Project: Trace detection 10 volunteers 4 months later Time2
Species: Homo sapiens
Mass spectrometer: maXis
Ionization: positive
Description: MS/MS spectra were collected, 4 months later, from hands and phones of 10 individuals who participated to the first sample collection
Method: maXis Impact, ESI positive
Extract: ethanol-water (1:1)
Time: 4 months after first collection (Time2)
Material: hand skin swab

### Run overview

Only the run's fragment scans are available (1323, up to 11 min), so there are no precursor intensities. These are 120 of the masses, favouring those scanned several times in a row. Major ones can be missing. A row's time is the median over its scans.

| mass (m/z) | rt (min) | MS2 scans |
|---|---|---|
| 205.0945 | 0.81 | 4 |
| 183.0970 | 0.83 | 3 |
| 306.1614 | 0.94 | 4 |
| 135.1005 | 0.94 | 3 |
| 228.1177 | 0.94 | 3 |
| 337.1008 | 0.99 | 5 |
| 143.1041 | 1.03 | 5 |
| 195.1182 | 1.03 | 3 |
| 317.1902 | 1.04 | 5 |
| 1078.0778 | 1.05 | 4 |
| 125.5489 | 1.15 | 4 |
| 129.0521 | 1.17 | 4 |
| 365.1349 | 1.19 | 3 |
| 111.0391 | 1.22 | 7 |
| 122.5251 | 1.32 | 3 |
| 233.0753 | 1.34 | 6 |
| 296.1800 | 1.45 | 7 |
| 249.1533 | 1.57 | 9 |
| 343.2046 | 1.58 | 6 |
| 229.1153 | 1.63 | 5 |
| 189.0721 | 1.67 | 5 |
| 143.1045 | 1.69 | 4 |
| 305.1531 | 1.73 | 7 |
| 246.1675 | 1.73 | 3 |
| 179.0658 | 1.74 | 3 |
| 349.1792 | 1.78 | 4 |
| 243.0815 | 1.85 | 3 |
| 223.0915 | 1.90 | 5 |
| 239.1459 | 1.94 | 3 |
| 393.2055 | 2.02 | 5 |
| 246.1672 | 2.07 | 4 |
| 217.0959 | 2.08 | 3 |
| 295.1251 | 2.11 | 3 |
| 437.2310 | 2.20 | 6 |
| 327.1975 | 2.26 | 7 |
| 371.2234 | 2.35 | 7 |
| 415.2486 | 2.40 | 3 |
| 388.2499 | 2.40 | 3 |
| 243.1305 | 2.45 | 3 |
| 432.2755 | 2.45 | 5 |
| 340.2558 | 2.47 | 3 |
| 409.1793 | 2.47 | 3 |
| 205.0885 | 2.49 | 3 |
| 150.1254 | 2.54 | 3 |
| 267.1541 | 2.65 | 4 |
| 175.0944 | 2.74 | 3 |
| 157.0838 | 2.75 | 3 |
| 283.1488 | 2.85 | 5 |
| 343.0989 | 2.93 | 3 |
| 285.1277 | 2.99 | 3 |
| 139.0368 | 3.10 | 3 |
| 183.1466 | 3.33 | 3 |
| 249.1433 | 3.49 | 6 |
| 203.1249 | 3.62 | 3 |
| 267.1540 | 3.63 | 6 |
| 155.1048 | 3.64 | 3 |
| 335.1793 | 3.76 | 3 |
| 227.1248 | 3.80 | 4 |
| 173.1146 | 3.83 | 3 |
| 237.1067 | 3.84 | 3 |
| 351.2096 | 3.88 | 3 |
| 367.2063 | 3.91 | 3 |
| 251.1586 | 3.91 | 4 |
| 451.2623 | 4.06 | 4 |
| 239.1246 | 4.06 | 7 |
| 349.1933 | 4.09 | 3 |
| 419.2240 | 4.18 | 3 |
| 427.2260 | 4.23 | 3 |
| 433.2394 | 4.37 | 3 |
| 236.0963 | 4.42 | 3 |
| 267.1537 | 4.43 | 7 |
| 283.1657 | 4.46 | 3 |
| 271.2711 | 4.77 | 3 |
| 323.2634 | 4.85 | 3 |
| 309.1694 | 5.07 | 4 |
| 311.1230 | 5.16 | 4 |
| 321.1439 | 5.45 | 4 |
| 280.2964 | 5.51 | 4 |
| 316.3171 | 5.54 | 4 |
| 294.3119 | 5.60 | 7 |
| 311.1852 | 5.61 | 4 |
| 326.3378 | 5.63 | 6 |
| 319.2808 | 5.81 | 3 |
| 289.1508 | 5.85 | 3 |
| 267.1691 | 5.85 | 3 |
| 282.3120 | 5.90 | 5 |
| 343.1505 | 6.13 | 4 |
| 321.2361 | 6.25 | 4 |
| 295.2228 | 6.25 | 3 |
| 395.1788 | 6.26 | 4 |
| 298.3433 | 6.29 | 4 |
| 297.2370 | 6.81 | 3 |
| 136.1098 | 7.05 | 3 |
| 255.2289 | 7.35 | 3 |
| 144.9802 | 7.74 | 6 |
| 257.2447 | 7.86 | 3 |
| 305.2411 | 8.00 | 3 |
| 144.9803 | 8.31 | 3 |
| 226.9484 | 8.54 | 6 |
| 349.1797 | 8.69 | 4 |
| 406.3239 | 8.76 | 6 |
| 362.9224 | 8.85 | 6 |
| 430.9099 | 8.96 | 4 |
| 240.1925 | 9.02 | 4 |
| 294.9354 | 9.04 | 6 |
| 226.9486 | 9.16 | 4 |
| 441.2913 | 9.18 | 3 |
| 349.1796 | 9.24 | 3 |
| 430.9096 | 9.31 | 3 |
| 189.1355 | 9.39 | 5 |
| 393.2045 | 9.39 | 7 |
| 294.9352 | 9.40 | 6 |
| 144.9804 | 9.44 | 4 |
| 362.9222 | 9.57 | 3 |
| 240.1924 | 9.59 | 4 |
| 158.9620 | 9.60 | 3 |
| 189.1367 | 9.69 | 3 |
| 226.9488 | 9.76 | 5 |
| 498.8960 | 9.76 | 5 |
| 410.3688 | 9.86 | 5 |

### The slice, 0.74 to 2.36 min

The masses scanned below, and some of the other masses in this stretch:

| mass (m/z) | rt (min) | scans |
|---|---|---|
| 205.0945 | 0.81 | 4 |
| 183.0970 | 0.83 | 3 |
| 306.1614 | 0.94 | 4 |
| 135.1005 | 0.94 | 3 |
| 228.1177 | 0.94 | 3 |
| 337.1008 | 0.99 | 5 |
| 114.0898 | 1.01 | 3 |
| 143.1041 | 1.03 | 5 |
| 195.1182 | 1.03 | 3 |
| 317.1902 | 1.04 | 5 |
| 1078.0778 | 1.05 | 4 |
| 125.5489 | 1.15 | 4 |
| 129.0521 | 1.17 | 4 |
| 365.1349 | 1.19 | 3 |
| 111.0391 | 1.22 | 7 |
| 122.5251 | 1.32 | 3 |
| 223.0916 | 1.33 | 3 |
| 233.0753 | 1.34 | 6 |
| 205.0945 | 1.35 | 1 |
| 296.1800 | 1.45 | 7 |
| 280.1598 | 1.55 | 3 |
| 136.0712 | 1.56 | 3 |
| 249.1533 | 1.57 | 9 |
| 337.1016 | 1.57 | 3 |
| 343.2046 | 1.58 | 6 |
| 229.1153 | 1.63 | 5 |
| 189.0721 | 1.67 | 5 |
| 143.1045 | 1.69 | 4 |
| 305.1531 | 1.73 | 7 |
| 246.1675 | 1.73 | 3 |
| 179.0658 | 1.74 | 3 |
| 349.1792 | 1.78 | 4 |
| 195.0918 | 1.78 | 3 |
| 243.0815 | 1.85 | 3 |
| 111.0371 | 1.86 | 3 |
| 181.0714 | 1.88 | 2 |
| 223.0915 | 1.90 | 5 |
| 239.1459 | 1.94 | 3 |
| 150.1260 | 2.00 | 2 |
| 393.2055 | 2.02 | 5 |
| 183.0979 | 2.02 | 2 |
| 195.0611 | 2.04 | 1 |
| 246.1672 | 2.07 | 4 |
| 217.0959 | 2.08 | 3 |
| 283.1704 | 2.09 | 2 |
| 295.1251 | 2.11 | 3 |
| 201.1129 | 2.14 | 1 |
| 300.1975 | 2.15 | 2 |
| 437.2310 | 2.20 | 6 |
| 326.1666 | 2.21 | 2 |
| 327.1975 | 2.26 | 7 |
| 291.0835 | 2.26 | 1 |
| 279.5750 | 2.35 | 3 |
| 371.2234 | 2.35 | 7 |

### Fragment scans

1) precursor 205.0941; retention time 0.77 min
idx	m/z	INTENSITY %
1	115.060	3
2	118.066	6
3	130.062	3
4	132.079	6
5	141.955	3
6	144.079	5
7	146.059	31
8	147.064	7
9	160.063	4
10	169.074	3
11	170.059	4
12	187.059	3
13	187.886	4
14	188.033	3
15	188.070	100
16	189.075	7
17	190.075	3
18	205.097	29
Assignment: Likely Tryptophan, NC(Cc1c[nH]c2ccccc12)C(=O)O (C11H12N2O2, [M+H]+). Estimated probability 0.81. Likely class: Indoles and derivatives.
Structure candidates for C11H12N2O2 [M+H]+, most likely first:
Tryptophan, NC(Cc1c[nH]c2ccccc12)C(=O)O (81%)
something else (19%)
Peak formulas, by exact mass:
118.066: C8H8N+ (piece *c1c[nH]c2ccccc12)
132.079: C9H10N+ (piece *Cc1c[nH]c2ccccc12)
144.079: C10H10N+ (loss of CH3NO2)
146.059: C9H8NO+ (loss of C2H5NO)
170.059: C11H8NO+ (loss of H2O + NH3)
188.070: C11H10NO2+ (loss of NH3)
205.097: C11H13N2O2+ precursor

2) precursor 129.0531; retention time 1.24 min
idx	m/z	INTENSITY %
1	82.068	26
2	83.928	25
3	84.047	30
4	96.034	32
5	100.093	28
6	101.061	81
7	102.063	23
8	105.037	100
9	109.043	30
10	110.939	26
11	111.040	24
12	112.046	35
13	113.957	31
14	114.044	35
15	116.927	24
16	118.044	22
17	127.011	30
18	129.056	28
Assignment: Ion formula C6H9O3+; adduct and structure open. A better scan would help confirm this. Much of the strong signal is not assigned to this ion.

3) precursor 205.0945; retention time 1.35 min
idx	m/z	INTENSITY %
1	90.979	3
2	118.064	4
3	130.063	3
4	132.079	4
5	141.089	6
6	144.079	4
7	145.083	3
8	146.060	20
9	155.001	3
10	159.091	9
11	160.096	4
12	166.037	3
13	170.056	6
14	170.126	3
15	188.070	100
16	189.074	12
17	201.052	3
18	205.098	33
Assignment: Likely Tryptophan, NC(Cc1c[nH]c2ccccc12)C(=O)O (C11H12N2O2, [M+H]+). Estimated probability 0.80.
Structure candidates for C11H12N2O2 [M+H]+, most likely first:
Tryptophan, NC(Cc1c[nH]c2ccccc12)C(=O)O (80%)
something else (20%)
Peak formulas, by exact mass:
144.079: C10H10N+ (loss of CH3NO2)
146.060: C9H8NO+ (loss of C2H5NO)
159.091: C10H11N2+ tryptophan immonium
188.070: C11H10NO2+ (loss of NH3)
205.098: C11H13N2O2+ precursor

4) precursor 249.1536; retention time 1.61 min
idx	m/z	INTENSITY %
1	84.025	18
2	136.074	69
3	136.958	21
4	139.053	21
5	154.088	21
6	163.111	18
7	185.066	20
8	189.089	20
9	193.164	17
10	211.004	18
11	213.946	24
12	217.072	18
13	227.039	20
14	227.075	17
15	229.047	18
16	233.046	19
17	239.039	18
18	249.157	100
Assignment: Best ion formula, uncertain: C12H22N2NaO2+. A better scan would help confirm this. Much of the strong signal is not assigned to this ion.

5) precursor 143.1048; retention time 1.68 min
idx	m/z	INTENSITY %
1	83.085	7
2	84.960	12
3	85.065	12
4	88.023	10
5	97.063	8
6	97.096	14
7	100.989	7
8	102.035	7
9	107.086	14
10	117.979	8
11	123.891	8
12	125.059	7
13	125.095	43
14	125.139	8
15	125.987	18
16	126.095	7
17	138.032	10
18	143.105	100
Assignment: Best ion formula, uncertain: C8H15O2+.

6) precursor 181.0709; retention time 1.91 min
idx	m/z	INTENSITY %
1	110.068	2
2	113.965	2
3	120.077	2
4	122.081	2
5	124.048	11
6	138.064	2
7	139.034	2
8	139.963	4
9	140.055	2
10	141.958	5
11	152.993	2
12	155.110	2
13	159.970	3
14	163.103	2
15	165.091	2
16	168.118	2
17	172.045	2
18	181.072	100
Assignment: Best ion formula, uncertain: C7H9N4O2+. A better scan would help confirm this.

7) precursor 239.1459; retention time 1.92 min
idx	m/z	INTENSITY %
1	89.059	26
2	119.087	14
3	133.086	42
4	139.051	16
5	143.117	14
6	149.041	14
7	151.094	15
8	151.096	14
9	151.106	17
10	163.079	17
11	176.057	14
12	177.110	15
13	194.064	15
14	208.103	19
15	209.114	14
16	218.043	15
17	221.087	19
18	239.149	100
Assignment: Best ion formula, uncertain: C10H23O6+. A better scan would help confirm this. Much of the strong signal is not assigned to this ion.

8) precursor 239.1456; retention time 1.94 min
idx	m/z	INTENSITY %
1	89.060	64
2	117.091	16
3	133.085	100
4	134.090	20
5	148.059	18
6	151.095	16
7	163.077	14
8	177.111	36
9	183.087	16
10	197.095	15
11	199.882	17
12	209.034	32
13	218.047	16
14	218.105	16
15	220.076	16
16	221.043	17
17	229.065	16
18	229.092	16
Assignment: Best ion formula, uncertain: C10H23O6+. A better scan would help confirm this.

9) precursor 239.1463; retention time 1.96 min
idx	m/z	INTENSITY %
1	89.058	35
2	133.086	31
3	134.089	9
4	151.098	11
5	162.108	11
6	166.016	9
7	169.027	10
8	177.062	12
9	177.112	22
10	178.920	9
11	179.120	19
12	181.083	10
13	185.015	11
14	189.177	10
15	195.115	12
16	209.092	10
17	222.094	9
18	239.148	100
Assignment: Best ion formula, uncertain: C10H23O6+. A better scan would help confirm this.

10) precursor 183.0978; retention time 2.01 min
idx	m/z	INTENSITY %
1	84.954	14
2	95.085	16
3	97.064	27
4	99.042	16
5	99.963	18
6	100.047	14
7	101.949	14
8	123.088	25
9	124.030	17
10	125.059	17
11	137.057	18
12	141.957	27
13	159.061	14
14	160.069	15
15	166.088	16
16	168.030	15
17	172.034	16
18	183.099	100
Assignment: Best ion formula, uncertain: C6H11N6O+. The call may need more than this one scan. Much of the strong signal is not assigned to this ion.

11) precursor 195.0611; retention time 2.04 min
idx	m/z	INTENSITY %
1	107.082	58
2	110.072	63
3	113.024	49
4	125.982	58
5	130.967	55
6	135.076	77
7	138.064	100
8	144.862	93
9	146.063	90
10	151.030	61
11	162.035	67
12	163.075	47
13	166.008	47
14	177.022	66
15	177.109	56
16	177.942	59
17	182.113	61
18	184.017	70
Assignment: Best ion formula, uncertain: C8H12NaO4+. This ion alone may not settle the call.

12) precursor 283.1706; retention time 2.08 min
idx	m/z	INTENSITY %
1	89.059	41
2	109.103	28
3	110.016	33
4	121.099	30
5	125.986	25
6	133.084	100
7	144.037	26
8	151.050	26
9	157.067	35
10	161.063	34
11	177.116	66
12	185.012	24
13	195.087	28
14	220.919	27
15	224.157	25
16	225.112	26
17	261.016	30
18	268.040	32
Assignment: Best ion formula, uncertain: C12H27O7+. A better scan would help confirm this. Much of the strong signal is not assigned to this ion.

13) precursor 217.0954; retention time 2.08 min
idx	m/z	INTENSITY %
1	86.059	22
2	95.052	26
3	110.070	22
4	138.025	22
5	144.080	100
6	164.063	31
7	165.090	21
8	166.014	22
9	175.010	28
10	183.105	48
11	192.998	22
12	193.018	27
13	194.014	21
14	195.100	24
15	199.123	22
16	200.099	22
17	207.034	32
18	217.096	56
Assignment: Best ion formula, uncertain: C12H13N2O2+. A better scan would help confirm this. Much of the strong signal is not assigned to this ion.

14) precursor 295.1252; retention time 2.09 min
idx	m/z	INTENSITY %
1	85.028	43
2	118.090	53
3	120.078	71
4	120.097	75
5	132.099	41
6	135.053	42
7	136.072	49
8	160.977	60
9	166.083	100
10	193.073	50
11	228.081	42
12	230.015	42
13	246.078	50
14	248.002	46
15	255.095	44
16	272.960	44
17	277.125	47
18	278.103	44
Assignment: Best ion formula, uncertain: C14H19N2O5+. A better scan would help confirm this.

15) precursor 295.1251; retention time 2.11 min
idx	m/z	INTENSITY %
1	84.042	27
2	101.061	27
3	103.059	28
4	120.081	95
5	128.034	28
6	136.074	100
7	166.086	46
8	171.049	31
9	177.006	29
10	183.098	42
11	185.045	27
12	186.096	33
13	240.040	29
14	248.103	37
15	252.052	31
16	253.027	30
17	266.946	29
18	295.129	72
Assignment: [M+H]+ of C14H18N2O5; best candidate, uncertain: Glutamylphenylalanine, NC(CCC(=O)NC(Cc1ccccc1)C(=O)O)C(=O)O. A better scan would help confirm this. Estimated probability 0.51.
Structure candidates for C14H18N2O5 [M+H]+, most likely first:
Glutamylphenylalanine, NC(CCC(=O)NC(Cc1ccccc1)C(=O)O)C(=O)O (51%)
something else (49%)
Peak formulas, by exact mass:
101.061: C5H9O2+ (loss of C9H10N2O3)
120.081: C8H10N+ (loss of C6H9NO5)
128.034: C5H6NO3+ (loss of C9H13NO2)
136.074: C8H10NO+ (loss of C6H9NO4)
166.086: C9H12NO2+ (loss of C5H7NO3)
185.045: C8H9O5+ (loss of C6H10N2)
295.129: C14H19N2O5+ precursor

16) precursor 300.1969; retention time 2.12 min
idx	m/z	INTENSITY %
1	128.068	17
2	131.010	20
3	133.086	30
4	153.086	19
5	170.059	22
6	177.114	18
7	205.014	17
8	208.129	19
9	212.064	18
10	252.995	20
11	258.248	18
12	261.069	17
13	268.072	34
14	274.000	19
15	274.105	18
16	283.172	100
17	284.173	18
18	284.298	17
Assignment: Best ion formula, uncertain: C19H26NO2+. Much of the strong signal is not assigned to this ion.

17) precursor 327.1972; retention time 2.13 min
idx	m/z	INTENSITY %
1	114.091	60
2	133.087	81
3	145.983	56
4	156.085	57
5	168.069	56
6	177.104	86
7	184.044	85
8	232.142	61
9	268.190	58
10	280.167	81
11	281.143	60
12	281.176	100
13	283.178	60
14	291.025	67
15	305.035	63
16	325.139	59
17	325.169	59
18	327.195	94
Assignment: Best ion formula, uncertain: C14H31O8+. A better scan would help confirm this. Much of the strong signal is not assigned to this ion.

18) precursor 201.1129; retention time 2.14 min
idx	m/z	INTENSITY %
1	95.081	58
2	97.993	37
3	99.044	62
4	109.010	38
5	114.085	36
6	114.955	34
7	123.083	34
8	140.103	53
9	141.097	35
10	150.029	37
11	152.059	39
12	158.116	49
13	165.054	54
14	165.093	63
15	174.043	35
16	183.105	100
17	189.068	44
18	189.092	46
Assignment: Best ion formula, uncertain: C10H17O4+. This ion alone may not settle the call. Much of the strong signal is not assigned to this ion.

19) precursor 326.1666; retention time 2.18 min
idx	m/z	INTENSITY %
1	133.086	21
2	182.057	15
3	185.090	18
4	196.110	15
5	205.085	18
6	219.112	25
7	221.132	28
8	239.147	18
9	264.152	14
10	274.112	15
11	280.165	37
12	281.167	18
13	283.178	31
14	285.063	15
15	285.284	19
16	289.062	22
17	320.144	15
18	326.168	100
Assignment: Best ion formula, uncertain: C15H24N3O5+. The call may need more than this one scan.

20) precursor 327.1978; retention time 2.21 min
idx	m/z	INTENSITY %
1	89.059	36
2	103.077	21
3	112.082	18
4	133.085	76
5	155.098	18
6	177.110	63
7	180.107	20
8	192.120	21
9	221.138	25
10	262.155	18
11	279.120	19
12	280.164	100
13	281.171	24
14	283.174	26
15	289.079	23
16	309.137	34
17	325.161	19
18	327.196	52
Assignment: Best ion formula, uncertain: C14H31O8+. A better scan would help confirm this. Much of the strong signal is not assigned to this ion.

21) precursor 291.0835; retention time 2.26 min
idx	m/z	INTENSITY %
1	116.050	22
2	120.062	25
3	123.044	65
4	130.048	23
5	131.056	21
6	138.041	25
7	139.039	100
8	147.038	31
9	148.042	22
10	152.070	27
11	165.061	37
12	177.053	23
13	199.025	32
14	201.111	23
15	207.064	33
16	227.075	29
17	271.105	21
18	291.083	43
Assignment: Best ion formula, uncertain: C15H15O6+. Much of the strong signal is not assigned to this ion.

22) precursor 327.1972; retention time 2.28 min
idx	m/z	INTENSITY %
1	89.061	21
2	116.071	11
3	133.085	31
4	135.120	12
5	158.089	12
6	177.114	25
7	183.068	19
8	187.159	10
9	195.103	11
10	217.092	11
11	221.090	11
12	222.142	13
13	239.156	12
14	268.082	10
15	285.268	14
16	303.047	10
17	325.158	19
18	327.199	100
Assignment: Best ion formula, uncertain: C14H31O8+. A better scan would help confirm this.

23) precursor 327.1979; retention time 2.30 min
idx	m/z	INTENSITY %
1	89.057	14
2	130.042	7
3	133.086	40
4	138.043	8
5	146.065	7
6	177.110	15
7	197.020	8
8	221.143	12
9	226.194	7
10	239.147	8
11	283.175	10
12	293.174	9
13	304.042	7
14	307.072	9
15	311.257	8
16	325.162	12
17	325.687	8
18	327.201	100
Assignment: Best ion formula, uncertain: C14H31O8+. A better scan would help confirm this.

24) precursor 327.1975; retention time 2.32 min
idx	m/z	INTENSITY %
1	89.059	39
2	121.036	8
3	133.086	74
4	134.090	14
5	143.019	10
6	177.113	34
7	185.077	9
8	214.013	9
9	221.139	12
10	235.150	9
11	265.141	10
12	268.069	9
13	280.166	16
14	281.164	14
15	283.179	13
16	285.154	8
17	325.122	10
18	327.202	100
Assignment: Best ion formula, uncertain: C14H31O8+. A better scan would help confirm this.

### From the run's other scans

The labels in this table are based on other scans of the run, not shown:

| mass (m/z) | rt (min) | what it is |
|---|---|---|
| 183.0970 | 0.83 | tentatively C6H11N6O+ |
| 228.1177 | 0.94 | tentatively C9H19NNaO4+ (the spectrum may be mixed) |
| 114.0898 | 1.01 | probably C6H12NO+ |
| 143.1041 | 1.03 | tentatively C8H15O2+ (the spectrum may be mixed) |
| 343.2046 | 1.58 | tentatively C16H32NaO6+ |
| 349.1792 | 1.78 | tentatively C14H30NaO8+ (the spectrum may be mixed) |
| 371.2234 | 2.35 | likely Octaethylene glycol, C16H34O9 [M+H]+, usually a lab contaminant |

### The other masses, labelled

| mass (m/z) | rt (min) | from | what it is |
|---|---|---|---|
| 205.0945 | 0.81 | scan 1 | likely Tryptophan, C11H12N2O2 [M+H]+ |
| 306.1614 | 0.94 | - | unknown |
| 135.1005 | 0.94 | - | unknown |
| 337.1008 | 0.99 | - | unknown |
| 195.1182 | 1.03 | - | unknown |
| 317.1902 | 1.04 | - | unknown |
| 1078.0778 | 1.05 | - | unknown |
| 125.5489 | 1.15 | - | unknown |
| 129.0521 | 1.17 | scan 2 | probably C6H9O3+ (the spectrum may be mixed) |
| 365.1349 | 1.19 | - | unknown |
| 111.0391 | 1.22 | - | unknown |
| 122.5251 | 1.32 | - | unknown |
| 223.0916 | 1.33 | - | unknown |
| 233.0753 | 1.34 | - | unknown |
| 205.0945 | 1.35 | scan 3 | likely Tryptophan, C11H12N2O2 [M+H]+ |
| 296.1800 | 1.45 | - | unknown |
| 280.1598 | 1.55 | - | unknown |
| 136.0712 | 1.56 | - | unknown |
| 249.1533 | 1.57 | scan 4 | tentatively C12H22N2NaO2+ (the spectrum may be mixed) |
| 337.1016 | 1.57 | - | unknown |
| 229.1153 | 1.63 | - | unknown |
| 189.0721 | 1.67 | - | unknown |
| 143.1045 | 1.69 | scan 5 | tentatively C8H15O2+ |
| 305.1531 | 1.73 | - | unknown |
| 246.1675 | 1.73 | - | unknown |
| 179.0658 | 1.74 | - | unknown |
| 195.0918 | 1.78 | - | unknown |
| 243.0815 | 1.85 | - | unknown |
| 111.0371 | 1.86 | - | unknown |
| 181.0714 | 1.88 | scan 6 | tentatively C7H9N4O2+ |
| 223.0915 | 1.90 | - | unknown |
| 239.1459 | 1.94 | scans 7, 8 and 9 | tentatively C10H23O6+ (the spectrum may be mixed), in a PEG-type series, so probably a contaminant |
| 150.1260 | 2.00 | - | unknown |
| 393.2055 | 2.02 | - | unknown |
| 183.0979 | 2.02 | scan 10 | tentatively C6H11N6O+ (the spectrum may be mixed) |
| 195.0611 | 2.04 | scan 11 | tentatively C8H12NaO4+ |
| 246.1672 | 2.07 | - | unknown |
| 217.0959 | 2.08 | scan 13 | tentatively C12H13N2O2+ (the spectrum may be mixed) |
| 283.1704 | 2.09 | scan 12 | tentatively C12H27O7+ (the spectrum may be mixed), in a PEG-type series, so probably a contaminant |
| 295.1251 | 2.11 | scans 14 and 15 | tentatively Glutamylphenylalanine, C14H18N2O5 [M+H]+ |
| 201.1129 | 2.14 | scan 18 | tentatively C10H17O4+ (the spectrum may be mixed) |
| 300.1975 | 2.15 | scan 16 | tentatively C19H26NO2+ (the spectrum may be mixed), in a PEG-type series, so probably a contaminant |
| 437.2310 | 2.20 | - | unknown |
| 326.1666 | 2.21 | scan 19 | tentatively C15H24N3O5+ |
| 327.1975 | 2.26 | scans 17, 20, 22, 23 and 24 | tentatively C14H31O8+ (the spectrum may be mixed), in a PEG-type series, so probably a contaminant |
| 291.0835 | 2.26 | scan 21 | tentatively C15H15O6+ (the spectrum may be mixed) |
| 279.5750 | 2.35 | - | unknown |